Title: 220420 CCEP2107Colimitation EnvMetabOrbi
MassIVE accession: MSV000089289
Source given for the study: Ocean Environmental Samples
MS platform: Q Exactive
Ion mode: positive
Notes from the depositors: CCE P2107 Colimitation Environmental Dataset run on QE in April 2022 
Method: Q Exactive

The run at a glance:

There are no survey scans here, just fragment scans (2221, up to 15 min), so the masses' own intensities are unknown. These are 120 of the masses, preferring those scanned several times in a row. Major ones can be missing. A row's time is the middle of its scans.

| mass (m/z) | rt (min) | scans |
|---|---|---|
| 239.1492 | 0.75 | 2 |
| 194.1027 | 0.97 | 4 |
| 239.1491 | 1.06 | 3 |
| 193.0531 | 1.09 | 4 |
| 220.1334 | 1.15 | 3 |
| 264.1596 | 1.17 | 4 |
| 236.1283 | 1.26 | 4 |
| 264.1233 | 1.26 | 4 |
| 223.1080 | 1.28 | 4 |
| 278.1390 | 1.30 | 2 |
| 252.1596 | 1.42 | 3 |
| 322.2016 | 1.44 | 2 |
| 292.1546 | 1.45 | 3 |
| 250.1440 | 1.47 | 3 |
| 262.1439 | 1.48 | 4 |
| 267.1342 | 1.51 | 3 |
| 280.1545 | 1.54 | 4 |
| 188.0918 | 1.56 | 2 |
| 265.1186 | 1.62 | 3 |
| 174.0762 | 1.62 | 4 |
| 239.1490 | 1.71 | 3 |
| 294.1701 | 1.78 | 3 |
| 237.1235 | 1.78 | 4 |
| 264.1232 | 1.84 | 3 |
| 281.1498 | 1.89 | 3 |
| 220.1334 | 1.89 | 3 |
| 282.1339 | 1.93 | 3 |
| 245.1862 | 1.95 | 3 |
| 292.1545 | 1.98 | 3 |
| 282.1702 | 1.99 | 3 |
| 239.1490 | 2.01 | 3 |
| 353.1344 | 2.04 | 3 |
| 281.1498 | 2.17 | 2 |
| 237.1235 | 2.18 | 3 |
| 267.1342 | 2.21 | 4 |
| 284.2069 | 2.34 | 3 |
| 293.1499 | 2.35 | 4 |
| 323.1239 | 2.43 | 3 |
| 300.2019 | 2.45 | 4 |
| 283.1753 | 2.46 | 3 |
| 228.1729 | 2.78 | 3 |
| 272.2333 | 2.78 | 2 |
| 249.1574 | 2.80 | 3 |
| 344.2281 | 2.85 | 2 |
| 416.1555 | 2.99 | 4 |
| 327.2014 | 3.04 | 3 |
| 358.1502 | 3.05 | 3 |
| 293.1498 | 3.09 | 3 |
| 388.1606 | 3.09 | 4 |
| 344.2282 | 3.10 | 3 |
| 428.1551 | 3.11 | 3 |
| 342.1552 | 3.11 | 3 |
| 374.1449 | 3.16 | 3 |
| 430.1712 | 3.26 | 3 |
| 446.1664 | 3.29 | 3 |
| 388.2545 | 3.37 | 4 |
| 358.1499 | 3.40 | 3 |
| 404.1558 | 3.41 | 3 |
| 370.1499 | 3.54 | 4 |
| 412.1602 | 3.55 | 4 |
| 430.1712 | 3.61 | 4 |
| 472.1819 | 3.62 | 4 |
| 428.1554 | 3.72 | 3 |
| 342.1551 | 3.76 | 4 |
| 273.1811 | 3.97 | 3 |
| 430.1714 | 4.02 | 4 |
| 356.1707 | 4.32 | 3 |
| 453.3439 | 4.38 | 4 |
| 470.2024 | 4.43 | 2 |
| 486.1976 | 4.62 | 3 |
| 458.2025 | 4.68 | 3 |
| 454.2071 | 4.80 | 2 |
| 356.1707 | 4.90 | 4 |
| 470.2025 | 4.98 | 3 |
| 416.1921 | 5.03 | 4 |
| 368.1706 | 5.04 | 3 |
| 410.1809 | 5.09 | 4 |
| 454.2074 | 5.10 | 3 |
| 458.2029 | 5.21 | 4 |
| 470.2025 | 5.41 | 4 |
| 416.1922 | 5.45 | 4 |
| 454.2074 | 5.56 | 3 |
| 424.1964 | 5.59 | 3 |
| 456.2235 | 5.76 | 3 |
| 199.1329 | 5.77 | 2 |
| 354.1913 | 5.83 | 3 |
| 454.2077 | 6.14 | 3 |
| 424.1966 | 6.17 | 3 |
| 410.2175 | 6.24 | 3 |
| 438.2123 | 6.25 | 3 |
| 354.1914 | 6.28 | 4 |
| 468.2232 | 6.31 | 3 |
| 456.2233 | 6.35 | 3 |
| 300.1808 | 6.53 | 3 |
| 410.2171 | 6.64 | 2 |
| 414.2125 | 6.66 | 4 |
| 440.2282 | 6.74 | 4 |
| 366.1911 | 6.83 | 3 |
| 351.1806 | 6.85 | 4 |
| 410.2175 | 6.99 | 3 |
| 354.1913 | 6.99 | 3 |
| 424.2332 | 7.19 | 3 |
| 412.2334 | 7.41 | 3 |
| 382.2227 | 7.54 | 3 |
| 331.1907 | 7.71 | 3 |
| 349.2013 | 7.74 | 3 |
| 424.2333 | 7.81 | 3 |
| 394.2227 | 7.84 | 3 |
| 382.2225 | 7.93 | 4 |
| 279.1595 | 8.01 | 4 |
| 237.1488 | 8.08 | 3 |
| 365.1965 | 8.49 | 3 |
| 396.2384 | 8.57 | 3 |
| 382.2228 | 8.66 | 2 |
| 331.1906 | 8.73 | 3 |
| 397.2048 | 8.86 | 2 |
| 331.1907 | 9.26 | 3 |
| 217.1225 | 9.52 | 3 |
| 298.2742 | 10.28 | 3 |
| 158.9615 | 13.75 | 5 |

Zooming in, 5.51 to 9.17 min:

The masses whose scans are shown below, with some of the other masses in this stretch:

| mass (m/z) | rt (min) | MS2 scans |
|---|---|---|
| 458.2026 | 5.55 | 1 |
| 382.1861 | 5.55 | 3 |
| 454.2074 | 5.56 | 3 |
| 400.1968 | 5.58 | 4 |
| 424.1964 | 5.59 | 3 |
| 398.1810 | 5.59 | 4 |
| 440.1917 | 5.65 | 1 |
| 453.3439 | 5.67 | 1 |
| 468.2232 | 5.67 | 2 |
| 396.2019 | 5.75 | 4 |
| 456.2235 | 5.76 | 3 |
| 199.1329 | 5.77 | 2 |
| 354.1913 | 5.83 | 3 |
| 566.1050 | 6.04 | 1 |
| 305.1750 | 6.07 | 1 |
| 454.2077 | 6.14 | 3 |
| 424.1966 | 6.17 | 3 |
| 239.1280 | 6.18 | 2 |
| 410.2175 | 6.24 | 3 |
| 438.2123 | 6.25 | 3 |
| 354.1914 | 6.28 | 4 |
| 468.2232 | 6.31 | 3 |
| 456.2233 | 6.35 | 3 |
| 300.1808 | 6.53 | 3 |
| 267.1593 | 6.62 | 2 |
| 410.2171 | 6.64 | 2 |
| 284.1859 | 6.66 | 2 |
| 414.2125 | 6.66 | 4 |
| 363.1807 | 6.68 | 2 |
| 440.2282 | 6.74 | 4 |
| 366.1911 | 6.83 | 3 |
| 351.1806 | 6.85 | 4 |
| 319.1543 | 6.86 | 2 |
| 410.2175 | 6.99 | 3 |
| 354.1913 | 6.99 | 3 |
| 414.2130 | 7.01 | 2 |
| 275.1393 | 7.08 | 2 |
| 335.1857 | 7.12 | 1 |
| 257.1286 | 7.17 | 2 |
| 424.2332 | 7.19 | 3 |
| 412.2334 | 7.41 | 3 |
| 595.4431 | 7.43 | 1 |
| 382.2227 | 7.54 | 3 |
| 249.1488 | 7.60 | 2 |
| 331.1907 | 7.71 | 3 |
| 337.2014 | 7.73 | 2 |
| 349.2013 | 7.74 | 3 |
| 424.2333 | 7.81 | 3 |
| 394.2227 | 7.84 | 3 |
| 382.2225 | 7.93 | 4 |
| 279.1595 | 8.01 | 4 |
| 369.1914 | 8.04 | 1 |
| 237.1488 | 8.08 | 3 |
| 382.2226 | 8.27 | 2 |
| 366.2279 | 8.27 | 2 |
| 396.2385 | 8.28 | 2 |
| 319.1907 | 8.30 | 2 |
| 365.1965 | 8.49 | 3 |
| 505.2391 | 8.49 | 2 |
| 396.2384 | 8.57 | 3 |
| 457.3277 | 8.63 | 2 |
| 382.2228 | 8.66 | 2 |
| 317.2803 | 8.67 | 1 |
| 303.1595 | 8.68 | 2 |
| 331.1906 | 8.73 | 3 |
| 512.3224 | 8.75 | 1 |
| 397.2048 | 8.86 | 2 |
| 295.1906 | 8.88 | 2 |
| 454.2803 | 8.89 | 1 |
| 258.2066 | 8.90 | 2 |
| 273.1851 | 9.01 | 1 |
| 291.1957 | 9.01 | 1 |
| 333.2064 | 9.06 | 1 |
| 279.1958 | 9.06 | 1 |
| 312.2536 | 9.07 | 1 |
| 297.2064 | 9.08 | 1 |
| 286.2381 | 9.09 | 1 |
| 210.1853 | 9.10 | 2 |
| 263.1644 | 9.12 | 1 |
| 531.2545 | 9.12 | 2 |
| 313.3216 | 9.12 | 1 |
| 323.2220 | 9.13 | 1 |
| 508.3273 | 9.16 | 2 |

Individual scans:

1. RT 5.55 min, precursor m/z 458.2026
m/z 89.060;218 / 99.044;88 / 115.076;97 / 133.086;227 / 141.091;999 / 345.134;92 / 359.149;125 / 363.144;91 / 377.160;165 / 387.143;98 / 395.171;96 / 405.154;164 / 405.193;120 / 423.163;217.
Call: C21H32NO10+; most likely C21H28O10 as [M+NH4]+. No structure assigned.

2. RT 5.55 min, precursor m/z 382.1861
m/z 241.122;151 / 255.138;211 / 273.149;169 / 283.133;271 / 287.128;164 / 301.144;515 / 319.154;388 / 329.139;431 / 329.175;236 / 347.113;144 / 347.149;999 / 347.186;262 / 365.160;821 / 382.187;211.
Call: C19H28NO7+; most likely C19H24O7 as [M+NH4]+. No structure assigned.

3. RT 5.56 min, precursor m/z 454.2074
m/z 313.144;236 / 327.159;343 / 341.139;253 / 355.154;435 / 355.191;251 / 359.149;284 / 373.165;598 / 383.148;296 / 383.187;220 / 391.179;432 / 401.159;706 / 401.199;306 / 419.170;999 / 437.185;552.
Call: C22H32NO9+; most likely C22H28O9 as [M+NH4]+. No structure assigned.

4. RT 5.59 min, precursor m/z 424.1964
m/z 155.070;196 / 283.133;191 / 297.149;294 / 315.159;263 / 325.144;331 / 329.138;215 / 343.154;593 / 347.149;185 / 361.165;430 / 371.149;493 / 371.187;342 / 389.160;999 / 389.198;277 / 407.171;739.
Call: C21H30NO8+; most likely C21H26O8 as [M+NH4]+. No structure assigned.

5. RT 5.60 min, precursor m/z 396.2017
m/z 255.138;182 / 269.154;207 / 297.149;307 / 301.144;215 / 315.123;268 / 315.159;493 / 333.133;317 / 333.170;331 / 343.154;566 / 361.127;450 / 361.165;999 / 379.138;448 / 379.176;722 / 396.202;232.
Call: C20H30NO7+; most likely C20H26O7 as [M+NH4]+. No structure assigned.

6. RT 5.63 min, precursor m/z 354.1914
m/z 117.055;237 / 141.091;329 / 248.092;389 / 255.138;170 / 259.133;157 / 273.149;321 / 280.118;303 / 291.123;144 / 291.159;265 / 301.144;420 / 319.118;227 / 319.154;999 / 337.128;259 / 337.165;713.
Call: The ion is C18H28NO6+.

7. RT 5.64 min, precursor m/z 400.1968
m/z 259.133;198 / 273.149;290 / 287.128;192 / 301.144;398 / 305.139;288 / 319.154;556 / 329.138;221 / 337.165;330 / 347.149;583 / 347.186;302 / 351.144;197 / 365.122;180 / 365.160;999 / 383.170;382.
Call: C19H30NO8+; most likely C19H26O8 as [M+NH4]+. No structure assigned.

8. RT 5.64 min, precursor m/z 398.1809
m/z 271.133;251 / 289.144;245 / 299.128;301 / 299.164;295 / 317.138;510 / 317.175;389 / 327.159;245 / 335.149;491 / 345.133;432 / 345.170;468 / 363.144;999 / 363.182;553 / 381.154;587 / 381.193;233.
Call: C19H28NO8+; most likely C19H24O8 as [M+NH4]+. No structure assigned.

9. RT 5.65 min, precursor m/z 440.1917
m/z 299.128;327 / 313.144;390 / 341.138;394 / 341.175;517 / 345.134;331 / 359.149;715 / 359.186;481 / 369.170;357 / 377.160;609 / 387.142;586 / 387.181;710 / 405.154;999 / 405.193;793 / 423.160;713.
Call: C21H30NO9+; most likely C21H26O9 as [M+NH4]+. No structure assigned.

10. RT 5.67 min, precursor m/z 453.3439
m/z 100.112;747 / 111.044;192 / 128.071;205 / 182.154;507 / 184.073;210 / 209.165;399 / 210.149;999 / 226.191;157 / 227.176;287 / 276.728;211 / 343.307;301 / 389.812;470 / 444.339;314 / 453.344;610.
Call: The ion is C24H45N4O4+. Likely class: Lactams.

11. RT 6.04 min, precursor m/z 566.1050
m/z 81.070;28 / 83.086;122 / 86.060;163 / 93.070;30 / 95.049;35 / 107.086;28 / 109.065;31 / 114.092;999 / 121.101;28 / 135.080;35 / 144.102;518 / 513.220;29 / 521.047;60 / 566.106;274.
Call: Low-mass fragments fit 144.102 C7H14NO2+, 114.092 C6H12NO+, 86.060 C4H8NO+, 83.086 C6H11+. Tentative formulas, best first: C26H20N3O12+, score 0.09.

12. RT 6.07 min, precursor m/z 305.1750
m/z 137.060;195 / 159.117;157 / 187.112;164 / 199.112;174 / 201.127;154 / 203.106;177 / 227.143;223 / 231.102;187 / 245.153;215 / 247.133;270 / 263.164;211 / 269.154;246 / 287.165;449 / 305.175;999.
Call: Precursor loses H2O to 287.165, 2 H2O to 269.154, C2H2O to 263.164, C2H4O2 to 245.153. The ion is C18H25O4+. A better scan would help confirm this.

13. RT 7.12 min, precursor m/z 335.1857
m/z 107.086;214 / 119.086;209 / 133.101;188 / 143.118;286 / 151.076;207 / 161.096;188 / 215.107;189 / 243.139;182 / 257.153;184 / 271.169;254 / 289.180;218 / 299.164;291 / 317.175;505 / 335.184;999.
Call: Precursor loses H2O to 317.175, 2 H2O to 299.164, CH2O2 to 289.180, CH2O2 + H2O to 271.169. Low-mass fragments fit 151.076 C9H11O2+, 143.118 C7H15N2O+, 119.086 C9H11+, 107.086 C8H11+.

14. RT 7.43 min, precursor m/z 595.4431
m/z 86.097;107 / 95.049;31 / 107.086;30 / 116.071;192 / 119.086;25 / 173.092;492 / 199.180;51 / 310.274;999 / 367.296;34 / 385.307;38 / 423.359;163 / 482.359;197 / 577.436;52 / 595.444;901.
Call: Ion formula probably C32H59N4O6+.

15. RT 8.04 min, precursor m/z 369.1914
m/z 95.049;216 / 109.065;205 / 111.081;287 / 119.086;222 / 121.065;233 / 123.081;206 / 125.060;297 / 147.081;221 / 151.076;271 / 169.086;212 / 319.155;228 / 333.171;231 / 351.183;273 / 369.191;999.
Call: Precursor loses 2 H2O to 333.171. C19H29O7+; most likely C19H28O7 as [M+H]+. No structure assigned.

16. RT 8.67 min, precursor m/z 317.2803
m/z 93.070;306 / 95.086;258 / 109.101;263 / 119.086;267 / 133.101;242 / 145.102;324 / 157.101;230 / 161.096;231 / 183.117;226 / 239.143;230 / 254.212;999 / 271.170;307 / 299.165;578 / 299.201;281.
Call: Low-mass fragments fit 109.101 C8H13+, 95.086 C7H11+, 93.070 C7H9+.

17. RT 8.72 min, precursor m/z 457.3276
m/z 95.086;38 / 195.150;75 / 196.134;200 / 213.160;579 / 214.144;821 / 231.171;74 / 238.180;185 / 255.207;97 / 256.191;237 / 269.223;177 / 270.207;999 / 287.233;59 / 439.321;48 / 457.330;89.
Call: C24H45N2O6+; most likely C24H44N2O6 as [M+H]+. No structure assigned. Likely class: Fatty Acyls.

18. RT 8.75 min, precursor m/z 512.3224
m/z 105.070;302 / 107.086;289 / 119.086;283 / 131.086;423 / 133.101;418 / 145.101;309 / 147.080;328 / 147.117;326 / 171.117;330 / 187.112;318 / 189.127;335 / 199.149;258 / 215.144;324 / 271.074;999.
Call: C27H46NO8+; most likely C27H42O8 as [M+NH4]+. No structure assigned.

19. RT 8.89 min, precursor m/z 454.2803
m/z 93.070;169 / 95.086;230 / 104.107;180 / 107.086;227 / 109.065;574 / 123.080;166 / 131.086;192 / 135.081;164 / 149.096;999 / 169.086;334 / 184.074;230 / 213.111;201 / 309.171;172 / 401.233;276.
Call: C24H40NO7+; most likely C24H36O7 as [M+NH4]+. No structure assigned.

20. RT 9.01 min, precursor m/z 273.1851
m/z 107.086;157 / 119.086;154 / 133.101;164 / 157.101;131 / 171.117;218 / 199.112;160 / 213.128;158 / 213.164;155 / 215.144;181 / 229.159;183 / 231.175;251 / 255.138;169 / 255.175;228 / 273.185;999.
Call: The ion is C18H25O2+.

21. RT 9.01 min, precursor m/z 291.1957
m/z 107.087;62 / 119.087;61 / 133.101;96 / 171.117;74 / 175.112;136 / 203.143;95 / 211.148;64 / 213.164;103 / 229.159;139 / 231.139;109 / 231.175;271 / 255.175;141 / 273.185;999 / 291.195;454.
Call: C18H27O3+; most likely C18H26O3 as [M+H]+. No structure assigned.

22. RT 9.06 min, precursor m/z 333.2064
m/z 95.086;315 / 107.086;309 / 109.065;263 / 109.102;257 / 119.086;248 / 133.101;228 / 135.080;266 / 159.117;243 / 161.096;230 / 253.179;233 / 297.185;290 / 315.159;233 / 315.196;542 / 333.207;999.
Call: The ion is C20H29O4+.

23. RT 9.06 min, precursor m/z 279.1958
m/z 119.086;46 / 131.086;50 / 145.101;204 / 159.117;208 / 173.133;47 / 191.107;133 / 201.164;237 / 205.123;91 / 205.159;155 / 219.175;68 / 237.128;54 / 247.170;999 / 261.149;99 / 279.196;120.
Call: The ion is C17H27O3+.

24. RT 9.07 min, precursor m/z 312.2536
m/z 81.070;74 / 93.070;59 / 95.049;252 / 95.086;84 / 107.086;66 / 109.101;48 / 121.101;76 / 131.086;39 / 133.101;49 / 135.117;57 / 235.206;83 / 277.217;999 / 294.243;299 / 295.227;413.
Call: The ion is C18H34NO3+.

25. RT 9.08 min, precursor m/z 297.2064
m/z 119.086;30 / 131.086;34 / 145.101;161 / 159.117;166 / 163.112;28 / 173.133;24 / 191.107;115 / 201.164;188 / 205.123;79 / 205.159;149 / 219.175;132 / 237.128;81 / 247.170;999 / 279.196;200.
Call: The ion is C17H29O4+.

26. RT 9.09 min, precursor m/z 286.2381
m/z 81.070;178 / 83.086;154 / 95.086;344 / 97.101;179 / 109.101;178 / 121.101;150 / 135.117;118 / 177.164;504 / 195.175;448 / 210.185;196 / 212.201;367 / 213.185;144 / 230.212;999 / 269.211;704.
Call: The ion is C16H32NO3+.

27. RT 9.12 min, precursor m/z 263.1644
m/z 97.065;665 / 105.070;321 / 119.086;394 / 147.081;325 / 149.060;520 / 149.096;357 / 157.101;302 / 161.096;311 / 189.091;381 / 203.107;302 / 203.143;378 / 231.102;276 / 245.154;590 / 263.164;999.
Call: The ion is C16H23O3+.

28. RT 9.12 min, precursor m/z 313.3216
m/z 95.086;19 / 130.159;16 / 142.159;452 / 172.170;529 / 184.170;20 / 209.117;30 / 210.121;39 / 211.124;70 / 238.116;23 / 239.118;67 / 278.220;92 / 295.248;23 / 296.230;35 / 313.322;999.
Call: C19H41N2O+; most likely C19H40N2O as [M+H]+. No structure assigned. Likely class: Carboxylic acids and derivatives.
Structure candidates for C19H40N2O [M+H]+, most likely first:
- CCCCCCCCNCCC(=O)NCCCCCCCC (in silico): 10%
- not listed: 90%

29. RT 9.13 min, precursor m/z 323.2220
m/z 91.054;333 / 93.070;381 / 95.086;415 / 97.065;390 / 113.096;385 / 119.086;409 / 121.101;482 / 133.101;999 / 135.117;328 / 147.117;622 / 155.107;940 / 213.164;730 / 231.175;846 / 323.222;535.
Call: The ion is C19H31O4+.

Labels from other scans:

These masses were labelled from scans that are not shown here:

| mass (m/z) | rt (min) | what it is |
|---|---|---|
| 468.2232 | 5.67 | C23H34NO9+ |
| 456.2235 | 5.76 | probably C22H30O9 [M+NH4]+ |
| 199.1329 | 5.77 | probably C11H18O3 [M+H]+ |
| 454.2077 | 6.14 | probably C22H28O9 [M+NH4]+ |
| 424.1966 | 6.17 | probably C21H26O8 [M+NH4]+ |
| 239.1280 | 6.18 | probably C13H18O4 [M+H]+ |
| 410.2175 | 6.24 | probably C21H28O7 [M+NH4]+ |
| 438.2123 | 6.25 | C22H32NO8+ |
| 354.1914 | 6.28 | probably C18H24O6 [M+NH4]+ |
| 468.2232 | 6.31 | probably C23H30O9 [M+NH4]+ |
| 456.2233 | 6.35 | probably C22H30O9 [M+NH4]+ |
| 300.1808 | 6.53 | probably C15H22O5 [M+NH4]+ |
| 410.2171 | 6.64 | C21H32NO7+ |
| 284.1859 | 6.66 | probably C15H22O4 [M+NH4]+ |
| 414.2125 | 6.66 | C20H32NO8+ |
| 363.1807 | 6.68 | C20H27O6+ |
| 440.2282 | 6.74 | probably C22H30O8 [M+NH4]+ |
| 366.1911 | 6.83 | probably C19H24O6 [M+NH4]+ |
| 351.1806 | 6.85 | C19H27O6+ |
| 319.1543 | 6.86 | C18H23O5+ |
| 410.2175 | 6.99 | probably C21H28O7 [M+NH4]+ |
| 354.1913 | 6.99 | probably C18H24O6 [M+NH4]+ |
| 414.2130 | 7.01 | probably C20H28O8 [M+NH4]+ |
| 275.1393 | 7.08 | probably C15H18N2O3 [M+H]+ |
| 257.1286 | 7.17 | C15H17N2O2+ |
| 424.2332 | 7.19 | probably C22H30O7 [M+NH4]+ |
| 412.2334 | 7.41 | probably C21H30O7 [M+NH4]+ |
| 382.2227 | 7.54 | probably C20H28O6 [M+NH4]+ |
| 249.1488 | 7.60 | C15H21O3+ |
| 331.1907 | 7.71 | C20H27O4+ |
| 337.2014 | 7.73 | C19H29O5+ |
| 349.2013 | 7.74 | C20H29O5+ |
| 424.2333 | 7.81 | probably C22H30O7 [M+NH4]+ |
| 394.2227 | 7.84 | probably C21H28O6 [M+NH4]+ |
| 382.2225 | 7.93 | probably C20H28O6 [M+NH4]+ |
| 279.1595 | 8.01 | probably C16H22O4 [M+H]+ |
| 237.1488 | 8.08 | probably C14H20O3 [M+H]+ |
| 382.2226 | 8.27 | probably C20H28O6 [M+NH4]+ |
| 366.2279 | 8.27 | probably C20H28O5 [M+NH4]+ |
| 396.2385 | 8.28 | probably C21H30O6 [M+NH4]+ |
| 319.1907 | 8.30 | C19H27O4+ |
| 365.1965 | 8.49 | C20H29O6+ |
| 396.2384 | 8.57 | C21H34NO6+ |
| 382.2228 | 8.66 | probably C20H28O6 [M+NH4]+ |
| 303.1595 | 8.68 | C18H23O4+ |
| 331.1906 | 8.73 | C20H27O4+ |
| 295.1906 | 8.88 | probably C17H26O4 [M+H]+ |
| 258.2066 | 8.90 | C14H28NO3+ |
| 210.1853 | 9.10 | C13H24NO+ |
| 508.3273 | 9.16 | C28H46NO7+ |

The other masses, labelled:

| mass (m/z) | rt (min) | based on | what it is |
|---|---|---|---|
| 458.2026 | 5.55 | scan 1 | probably C21H28O10 [M+NH4]+ |
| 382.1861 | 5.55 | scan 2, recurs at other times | probably C19H24O7 [M+NH4]+ (perhaps background, or a peak's tail) |
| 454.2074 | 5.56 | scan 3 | probably C22H28O9 [M+NH4]+ |
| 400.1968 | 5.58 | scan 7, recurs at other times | probably C19H26O8 [M+NH4]+ (perhaps background, or a peak's tail) |
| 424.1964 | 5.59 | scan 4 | probably C21H26O8 [M+NH4]+ |
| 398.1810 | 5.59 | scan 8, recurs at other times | probably C19H24O8 [M+NH4]+ (perhaps background, or a peak's tail) |
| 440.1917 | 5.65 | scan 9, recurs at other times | probably C21H26O9 [M+NH4]+ (perhaps background, or a peak's tail) |
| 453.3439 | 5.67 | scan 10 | C24H45N4O4+ |
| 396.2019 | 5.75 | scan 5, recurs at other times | probably C20H26O7 [M+NH4]+ (perhaps background, or a peak's tail) |
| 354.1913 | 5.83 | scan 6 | C18H28NO6+ |
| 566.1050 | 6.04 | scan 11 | unlabelled |
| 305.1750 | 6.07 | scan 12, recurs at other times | probably C18H25O4+ (perhaps background, or a peak's tail) |
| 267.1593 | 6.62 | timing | probably [M+H]+ of the molecule that gives 284.1859 (C15H22O4) |
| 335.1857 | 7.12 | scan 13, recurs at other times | unlabelled (perhaps background, or a peak's tail) |
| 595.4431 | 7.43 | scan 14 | tentatively C32H59N4O6+ |
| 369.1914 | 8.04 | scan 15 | probably C19H28O7 [M+H]+ |
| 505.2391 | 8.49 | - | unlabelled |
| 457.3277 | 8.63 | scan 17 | probably C24H44N2O6 [M+H]+ |
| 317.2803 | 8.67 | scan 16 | unlabelled |
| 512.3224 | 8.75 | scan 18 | probably C27H42O8 [M+NH4]+ |
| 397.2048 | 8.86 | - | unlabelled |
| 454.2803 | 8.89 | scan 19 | probably C24H36O7 [M+NH4]+ |
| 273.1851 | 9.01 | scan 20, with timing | probably [M+H-H2O]+ of the molecule that gives 291.1957 (C18H26O3) |
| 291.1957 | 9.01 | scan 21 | probably C18H26O3 [M+H]+ |
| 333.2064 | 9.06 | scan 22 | C20H29O4+ |
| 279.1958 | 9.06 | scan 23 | C17H27O3+ |
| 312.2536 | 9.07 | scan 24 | C18H34NO3+ |
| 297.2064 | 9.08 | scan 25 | C17H29O4+ |
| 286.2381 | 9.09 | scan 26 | C16H32NO3+ |
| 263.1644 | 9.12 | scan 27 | C16H23O3+ |
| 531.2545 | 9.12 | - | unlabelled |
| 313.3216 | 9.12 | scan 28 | probably C19H40N2O [M+H]+ |
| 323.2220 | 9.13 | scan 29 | C19H31O4+ |

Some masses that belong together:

- At 6.66 min, 2 masses probably come from one molecule, C15H22O4: 284.1859 [M+NH4]+ and 267.1593 [M+H]+.
- At 9.01 min, 2 masses probably come from one molecule, C18H26O3: 291.1957 [M+H]+ and 273.1851 [M+H-H2O]+.